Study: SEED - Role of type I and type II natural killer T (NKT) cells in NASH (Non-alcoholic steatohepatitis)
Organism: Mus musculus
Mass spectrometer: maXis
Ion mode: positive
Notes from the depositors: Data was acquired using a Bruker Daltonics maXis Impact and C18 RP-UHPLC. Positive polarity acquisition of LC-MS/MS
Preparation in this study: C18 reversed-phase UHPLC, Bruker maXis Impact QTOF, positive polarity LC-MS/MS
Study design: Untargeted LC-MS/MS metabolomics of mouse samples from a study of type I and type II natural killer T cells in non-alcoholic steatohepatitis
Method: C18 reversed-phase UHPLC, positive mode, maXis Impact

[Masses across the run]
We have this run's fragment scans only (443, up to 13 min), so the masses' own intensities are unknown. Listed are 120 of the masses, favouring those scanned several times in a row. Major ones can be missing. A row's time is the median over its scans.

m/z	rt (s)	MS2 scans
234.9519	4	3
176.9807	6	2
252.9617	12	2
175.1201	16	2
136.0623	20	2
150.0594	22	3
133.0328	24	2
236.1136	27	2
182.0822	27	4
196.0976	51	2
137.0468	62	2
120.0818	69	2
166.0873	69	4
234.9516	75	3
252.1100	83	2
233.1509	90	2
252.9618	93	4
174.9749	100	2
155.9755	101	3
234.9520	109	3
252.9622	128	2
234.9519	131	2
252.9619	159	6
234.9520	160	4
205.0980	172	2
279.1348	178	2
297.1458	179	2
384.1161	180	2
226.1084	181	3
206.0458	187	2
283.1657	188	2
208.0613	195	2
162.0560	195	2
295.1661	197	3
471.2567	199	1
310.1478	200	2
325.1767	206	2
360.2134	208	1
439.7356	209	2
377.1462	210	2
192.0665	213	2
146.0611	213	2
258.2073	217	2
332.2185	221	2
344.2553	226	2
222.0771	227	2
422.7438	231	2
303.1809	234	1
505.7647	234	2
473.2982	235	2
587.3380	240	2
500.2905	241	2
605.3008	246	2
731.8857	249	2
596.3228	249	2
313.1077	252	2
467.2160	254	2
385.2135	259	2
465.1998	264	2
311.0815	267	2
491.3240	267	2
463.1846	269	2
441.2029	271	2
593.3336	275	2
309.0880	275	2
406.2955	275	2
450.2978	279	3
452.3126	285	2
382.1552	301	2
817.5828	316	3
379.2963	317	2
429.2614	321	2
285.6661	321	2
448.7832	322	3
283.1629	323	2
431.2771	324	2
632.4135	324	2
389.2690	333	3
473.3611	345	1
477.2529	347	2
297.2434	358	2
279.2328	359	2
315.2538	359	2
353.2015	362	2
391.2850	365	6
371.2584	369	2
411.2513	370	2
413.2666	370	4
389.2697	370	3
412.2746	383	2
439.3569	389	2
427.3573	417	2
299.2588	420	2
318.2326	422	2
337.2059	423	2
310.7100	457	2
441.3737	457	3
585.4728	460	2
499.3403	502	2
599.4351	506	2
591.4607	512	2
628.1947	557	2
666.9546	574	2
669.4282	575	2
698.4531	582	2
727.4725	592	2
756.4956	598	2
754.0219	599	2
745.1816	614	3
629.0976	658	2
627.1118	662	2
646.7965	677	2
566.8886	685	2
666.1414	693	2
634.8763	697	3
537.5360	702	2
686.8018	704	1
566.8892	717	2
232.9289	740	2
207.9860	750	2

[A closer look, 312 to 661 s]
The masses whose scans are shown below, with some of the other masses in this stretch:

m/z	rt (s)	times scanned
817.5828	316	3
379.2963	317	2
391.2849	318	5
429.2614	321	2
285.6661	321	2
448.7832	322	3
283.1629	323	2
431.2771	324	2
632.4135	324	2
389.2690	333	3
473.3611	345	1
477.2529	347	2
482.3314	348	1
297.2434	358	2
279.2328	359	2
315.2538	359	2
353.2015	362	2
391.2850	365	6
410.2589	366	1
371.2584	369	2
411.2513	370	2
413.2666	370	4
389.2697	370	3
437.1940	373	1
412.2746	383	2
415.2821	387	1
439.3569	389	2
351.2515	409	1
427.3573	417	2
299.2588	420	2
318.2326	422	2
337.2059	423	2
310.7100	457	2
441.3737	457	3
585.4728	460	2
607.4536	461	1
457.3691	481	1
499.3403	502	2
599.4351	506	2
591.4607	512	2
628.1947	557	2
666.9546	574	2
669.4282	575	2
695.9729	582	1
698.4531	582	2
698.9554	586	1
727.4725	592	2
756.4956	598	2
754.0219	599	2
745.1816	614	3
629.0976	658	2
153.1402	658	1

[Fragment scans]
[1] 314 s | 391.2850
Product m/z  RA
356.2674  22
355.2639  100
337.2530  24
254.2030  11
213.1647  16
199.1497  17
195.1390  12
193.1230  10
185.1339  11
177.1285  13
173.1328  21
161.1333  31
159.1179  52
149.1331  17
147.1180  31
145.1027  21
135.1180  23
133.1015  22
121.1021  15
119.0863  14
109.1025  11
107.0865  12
C24H39O4+; most likely C24H38O4 as [M+H]+. No structure assigned. Class: Steroids and steroid derivatives.
Ranked candidates:
  CC(CCC(=O)O)C1CCC2C3CC(=O)C4CC(O)CCC4(C)C3CCC12C as [M+H]+, p=16%
  3beta,7beta-Dihydroxychol-5-en-24-oic Acid, CC(CCC(=O)O)C1CCC2C3C(O)C=C4CC(O)CCC4(C)C3CCC12C as [M+H]+, p=6%
  Muricholic acid, CC(CCC(=O)O)C1CCC2C3C(O)C(O)C4CC(O)CCC4(C)C3CCC12C as [M+H-H2O]+, p=4%
  12alpha-hydroxy-3-oxo-5beta-cholan-24-oate, CC(CCC(=O)O)C1CCC2C3CCC4CC(=O)CCC4(C)C3CC(O)C12C as [M+H]+, p=4%
  something else, p=70%
Assigned peaks:
  m/z 107.0865 C8H11+
  m/z 109.1025 C8H13+
  m/z 119.0863 C9H11+
  m/z 121.1021 C9H13+
  m/z 133.1015 C10H13+
  m/z 135.1180 C10H15+
  m/z 145.1027 C11H13+
  m/z 147.1180 C11H15+
  m/z 149.1331 C11H17+
  m/z 159.1179 C12H15+
  m/z 161.1333 C12H17+
  m/z 173.1328 C13H17+
  m/z 177.1285 C12H17O+
  m/z 185.1339 C14H17+
  m/z 193.1230 C12H17O2+ loss of C12H22O2
  m/z 195.1390 C12H19O2+ loss of C12H20O2
  m/z 199.1497 C15H19+ loss of C9H20O4
  m/z 213.1647 C16H21+ loss of C8H18O4
  m/z 254.2030 C19H26+•
  m/z 337.2530 C24H33O+ loss of 3 H2O
  m/z 355.2639 C24H35O2+ loss of 2 H2O

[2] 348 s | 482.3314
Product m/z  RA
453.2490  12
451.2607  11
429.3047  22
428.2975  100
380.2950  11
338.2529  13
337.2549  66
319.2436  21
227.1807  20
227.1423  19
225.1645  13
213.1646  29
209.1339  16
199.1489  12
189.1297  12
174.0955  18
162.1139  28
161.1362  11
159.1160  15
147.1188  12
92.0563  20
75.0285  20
Tentatively CSCCNC(=O)CCC(C)C1CCC2C3C(O)CC4CC(O)CCC4(C)C3CC(O)C12C (C27H47NO4S, [M+H]+). Class: Steroids and steroid derivatives.
Ranked candidates for C27H47NO4S [M+H]+:
  CSCCNC(=O)CCC(C)C1CCC2C3C(O)CC4CC(O)CCC4(C)C3CC(O)C12C, p=50%
  CSCCNC(=O)CCC(C)C1CCC2C3C(O)C(O)C4CC(O)CCC4(C)C3CCC12C, p=9%
  something else, p=41%
Assigned peaks:
  m/z 147.1188 C11H15+
  m/z 161.1362 C9H21S+
  m/z 162.1139 C7H16NO3+
  m/z 174.0955 C8H16NOS+
  m/z 189.1297 C13H17O+
  m/z 199.1489 C15H19+
  m/z 209.1339 C16H17+
  m/z 213.1646 C16H21+
  m/z 225.1645 C17H21+
  m/z 227.1807 C17H23+
  m/z 319.2436 C24H31+
  m/z 337.2549 C24H33O+
  m/z 338.2529 C20H36NOS+ loss of C7H12O3
  m/z 429.3047 C24H45O4S+ loss of C3H3N

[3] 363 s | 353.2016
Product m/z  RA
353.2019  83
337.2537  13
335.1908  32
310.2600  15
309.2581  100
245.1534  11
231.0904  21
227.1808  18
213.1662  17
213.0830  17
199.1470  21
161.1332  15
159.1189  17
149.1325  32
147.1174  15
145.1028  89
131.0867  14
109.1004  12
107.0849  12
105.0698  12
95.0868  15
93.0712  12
Small ions: 161.1332 C12H17+, 159.1189 C12H15+, 147.1174 C11H15+, 145.1028 C11H13+, 131.0867 C10H11+, 105.0698 C8H9+, 95.0868 C7H11+, 93.0712 C7H9+.

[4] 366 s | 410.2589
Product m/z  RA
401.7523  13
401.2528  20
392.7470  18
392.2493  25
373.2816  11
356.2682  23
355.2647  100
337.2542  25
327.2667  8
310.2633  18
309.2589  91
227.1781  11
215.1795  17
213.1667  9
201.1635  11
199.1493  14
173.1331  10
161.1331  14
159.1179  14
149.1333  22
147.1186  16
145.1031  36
Neutral losses: H2O to 392.2493. Small ions: 173.1331 C13H17+, 161.1331 C12H17+, 159.1179 C12H15+, 149.1333 C11H17+, 147.1186 C11H15+, 145.1031 C11H13+.

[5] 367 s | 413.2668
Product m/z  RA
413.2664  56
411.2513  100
Best ion formula, uncertain: C24H38NaO4+.

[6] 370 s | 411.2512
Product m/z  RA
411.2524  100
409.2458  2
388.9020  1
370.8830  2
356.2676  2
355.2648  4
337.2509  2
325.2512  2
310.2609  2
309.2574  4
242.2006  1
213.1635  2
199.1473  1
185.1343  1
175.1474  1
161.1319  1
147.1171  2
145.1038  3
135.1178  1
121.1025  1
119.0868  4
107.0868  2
Tentatively 3,12-Diketocholanic acid, CC(CCC(=O)O)C1CCC2C3CCC4CC(=O)CCC4(C)C3CC(=O)C12C (C24H36O4, [M+Na]+).
Ranked candidates for C24H36O4 [M+Na]+:
  3,12-Diketocholanic acid, CC(CCC(=O)O)C1CCC2C3CCC4CC(=O)CCC4(C)C3CC(=O)C12C, p=53%
  something else, p=47%
Assigned peaks:
  m/z 107.0868 C8H11+
  m/z 119.0868 C9H11+
  m/z 121.1025 C9H13+
  m/z 135.1178 C10H15+
  m/z 147.1171 C11H15+
  m/z 185.1343 C14H17+
  m/z 325.2512 C21H34NaO+ loss of C3H2O3
  m/z 337.2509 C22H34NaO+ loss of C2H2O3
  m/z 411.2524 C24H36NaO4+ precursor

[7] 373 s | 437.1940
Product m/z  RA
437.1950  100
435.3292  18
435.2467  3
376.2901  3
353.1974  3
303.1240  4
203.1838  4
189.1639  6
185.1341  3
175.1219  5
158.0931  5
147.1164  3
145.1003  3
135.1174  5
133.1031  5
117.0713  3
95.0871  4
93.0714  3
Best ion formula, uncertain: C24H30NaO6+.

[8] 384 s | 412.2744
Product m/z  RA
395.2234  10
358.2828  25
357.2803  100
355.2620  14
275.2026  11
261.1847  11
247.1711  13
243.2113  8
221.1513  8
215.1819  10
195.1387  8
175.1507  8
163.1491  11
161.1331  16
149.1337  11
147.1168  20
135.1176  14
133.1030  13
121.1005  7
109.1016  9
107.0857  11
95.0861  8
Small ions: 163.1491 C12H19+, 161.1331 C12H17+, 149.1337 C11H17+, 135.1176 C10H15+, 133.1030 C10H13+, 109.1016 C8H13+, 107.0857 C8H11+, 95.0861 C7H11+.

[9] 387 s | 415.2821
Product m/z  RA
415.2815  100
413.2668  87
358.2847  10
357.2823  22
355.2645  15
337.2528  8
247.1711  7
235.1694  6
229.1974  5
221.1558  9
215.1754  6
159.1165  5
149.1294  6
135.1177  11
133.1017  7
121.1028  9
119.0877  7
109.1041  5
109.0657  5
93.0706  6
Small ions: 149.1294 C6H17N2O2+, 135.1177 C10H15+, 133.1017 C10H13+, 121.1028 C9H13+, 93.0706 C7H9+. Formula candidates: C24H40NaO4+, score 0.32. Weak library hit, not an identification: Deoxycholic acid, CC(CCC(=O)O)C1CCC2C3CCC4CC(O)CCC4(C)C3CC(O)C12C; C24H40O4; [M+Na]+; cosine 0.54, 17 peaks.

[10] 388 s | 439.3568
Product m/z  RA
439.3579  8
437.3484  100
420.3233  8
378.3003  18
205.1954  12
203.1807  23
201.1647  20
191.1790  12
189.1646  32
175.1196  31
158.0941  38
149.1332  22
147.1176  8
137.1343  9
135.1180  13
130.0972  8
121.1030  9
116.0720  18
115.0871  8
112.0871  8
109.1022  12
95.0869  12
The ion is C30H47O2+. Some main peaks are unassigned, so the spectrum may be mixed.

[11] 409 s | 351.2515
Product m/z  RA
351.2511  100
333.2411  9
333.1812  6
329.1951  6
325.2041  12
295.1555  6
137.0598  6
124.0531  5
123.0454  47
Neutral losses: H2O to 333.2411. Formula candidates: C21H35O4+, score 0.68; C19H36NaO4+, score 0.13. If right, neutral C21H34O4, [M+H]+. Under C21H35O4+: fragments: 137.0598 C8H9O2+, 123.0454 C7H7O2+.

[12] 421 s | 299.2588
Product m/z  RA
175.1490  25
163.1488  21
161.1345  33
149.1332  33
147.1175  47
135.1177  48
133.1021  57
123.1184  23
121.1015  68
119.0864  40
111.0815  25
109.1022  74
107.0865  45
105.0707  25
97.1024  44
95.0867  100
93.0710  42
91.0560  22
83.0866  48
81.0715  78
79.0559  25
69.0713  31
Tentatively the lipid FA 18:1;O (C18H34O3, [M+H]+).
Assigned peaks:
  m/z 69.0713 C5H9+
  m/z 83.0866 C6H11+
  m/z 93.0710 C7H9+
  m/z 95.0867 C7H11+
  m/z 97.1024 C7H13+
  m/z 105.0707 C8H9+
  m/z 107.0865 C8H11+
  m/z 109.1022 C8H13+ loss of C10H22O3
  m/z 111.0815 C7H11O+ loss of C11H24O2
  m/z 119.0864 C9H11+
  m/z 121.1015 C9H13+
  m/z 123.1184 C9H15+ loss of C9H20O3
  m/z 133.1021 C10H13+
  m/z 135.1177 C10H15+
  m/z 147.1175 C11H15+
  m/z 149.1332 C11H17+
  m/z 161.1345 C12H17+
  m/z 163.1488 C12H19+

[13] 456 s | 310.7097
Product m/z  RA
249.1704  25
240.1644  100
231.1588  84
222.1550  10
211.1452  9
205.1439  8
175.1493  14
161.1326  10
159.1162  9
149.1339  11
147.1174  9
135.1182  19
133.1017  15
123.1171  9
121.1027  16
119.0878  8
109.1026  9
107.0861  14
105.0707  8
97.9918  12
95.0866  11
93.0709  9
Small ions: 109.1026 C8H13+, 107.0861 C8H11+, 105.0707 C8H9+, 95.0866 C7H11+, 93.0709 C7H9+.

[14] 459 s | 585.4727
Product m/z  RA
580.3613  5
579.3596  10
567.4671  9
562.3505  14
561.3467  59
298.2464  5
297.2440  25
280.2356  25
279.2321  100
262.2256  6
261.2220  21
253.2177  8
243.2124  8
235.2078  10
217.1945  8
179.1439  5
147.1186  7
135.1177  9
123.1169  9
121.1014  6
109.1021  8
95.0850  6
Best ion formula, uncertain: C34H65O7+.
Assigned peaks:
  m/z 109.1021 C8H13+
  m/z 121.1014 C9H13+
  m/z 123.1169 C9H15+
  m/z 135.1177 C10H15+
  m/z 147.1186 C11H15+
  m/z 179.1439 C12H19O+
  m/z 235.2078 C16H27O+
  m/z 243.2124 C18H27+
  m/z 253.2177 C16H29O2+
  m/z 261.2220 C18H29O+
  m/z 279.2321 C18H31O2+
  m/z 297.2440 C18H33O3+
  m/z 567.4671 C34H63O6+ loss of H2O

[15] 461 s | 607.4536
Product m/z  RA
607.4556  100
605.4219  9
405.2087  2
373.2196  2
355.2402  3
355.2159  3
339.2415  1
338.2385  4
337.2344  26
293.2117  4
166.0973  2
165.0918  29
Best ion formula, uncertain: C34H64NaO7+. This scan alone may not settle the call.

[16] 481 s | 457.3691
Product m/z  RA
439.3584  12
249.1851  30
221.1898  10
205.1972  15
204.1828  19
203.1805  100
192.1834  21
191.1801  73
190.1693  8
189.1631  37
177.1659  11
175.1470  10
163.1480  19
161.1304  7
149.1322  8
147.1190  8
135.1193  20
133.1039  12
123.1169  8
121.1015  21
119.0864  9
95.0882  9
Tentatively Oleanolic acid, CC1(C)CCC2(C(=O)O)CCC3(C)C(=CCC4C5(C)CCC(O)C(C)(C)C5CCC43C)C2C1 or a related isomer (C30H48O3, [M+H]+). Class: Prenol lipids.
Ranked candidates for C30H48O3 [M+H]+:
  Oleanolic acid, CC1(C)CCC2(C(=O)O)CCC3(C)C(=CCC4C5(C)CCC(O)C(C)(C)C5CCC43C)C2C1, p=21%
  Ursolic acid, CC1CCC2(C(=O)O)CCC3(C)C(=CCC4C5(C)CCC(O)C(C)(C)C5CCC43C)C2C1C, p=12%
  Katonic acid, CC1(C(=O)O)CCC2(C)CCC3(C)C(=CCC4C5(C)CCC(O)C(C)(C)C5CCC43C)C2C1, p=7%
  Ursolic acid (Malol), CC1CC(C(=O)O)C2CCC3(C)C(=CCC4C5(C)CCC(O)C(C)(C)C5CCC43C)C2C1C, p=5%
  Oleanolic Acid (Caryophyllin), CC1(C)CC(C(=O)O)C2CCC3(C)C(=CCC4C5(C)CCC(O)C(C)(C)C5CCC43C)C2C1, p=5%
  something else, p=50%
Assigned peaks:
  m/z 119.0864 C9H11+
  m/z 121.1015 C9H13+
  m/z 123.1169 C9H15+
  m/z 177.1659 C13H21+
  m/z 191.1801 C14H23+
  m/z 203.1805 C15H23+
  m/z 205.1972 C15H25+
  m/z 249.1851 C16H25O2+
  m/z 439.3584 C30H47O2+ loss of H2O

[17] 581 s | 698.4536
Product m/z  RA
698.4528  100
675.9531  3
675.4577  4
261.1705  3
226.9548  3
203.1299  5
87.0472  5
Likely siloxane background ion. This scan alone may not settle the call.

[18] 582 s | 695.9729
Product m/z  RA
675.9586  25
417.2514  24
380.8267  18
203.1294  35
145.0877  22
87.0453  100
Small ions: 145.0877 C7H13O3+, 87.0453 C4H7O2+.

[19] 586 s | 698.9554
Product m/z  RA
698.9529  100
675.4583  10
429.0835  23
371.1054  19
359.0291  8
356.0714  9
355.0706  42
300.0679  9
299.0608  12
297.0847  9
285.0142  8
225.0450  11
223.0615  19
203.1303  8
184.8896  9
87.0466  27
Likely siloxane background ion.

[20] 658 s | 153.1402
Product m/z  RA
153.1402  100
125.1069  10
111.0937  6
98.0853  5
Best ion formula, uncertain: C9H17N2+. This scan alone may not settle the call.

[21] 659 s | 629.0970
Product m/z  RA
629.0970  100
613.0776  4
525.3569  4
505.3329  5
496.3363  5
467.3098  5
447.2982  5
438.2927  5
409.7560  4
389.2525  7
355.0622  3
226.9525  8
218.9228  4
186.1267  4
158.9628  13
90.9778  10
Likely inorganic or metal-containing ion. This scan alone may not settle the call.

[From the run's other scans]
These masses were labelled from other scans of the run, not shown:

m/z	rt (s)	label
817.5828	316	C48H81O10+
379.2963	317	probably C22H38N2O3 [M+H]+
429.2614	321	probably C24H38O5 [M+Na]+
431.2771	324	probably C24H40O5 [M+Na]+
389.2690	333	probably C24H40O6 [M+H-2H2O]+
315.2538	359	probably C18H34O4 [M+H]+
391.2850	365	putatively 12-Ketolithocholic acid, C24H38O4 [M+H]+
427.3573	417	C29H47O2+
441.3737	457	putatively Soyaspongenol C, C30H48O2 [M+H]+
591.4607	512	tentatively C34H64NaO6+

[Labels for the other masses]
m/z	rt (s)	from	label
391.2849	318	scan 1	probably C24H38O4 [M+H]+
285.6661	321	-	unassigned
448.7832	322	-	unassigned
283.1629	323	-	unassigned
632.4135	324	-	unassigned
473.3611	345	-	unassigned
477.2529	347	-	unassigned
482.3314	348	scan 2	tentatively CSCCNC(=O)CCC(C)C1CCC2C3C(O)CC4CC(O)CCC4(C)C3CC(O)C12C, C27H47NO4S [M+H]+
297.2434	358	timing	probably [M+H-H2O]+ of the molecule that gives 315.2538 (C18H34O4)
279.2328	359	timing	probably [M+H-2H2O]+ of the molecule that gives 315.2538 (C18H34O4)
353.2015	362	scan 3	unassigned
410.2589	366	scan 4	unassigned
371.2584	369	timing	probably [M+H-H2O]+ of the molecule that gives 411.2513 (tentatively 3,12-Diketocholanic acid)
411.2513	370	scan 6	tentatively 3,12-Diketocholanic acid, C24H36O4 [M+Na]+
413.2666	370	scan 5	tentatively C24H38NaO4+
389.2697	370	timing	probably [M+H]+ of the molecule that gives 411.2513 (tentatively 3,12-Diketocholanic acid)
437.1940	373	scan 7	tentatively C24H30NaO6+
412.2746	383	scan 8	unassigned
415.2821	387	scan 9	unassigned
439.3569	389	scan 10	probably C30H47O2+ (the spectrum may be mixed)
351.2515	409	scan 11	unassigned
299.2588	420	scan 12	tentatively FA 18:1;O, C18H34O3 [M+H]+
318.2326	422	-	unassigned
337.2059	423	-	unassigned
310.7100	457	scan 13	unassigned
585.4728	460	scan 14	tentatively C34H65O7+
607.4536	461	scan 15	tentatively C34H64NaO7+
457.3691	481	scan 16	tentatively Oleanolic acid or an isomer, C30H48O3 [M+H]+
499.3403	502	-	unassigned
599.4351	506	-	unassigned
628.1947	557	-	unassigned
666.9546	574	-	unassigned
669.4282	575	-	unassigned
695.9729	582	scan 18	unassigned
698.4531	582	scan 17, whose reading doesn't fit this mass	unassigned
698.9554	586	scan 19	probably a siloxane background ion
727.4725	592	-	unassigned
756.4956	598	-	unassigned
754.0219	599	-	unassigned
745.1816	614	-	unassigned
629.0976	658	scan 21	probably an inorganic or metal-containing ion
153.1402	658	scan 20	tentatively C9H17N2+

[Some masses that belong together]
- At 359 s, 3 masses probably come from one molecule, C18H34O4: 315.2538 [M+H]+, 297.2434 [M+H-H2O]+ and 279.2328 [M+H-2H2O]+.
- At 370 s, 3 masses probably come from one molecule, tentatively 3,12-Diketocholanic acid (C24H36O4): 411.2513 [M+Na]+, 389.2697 [M+H]+ and 371.2584 [M+H-H2O]+.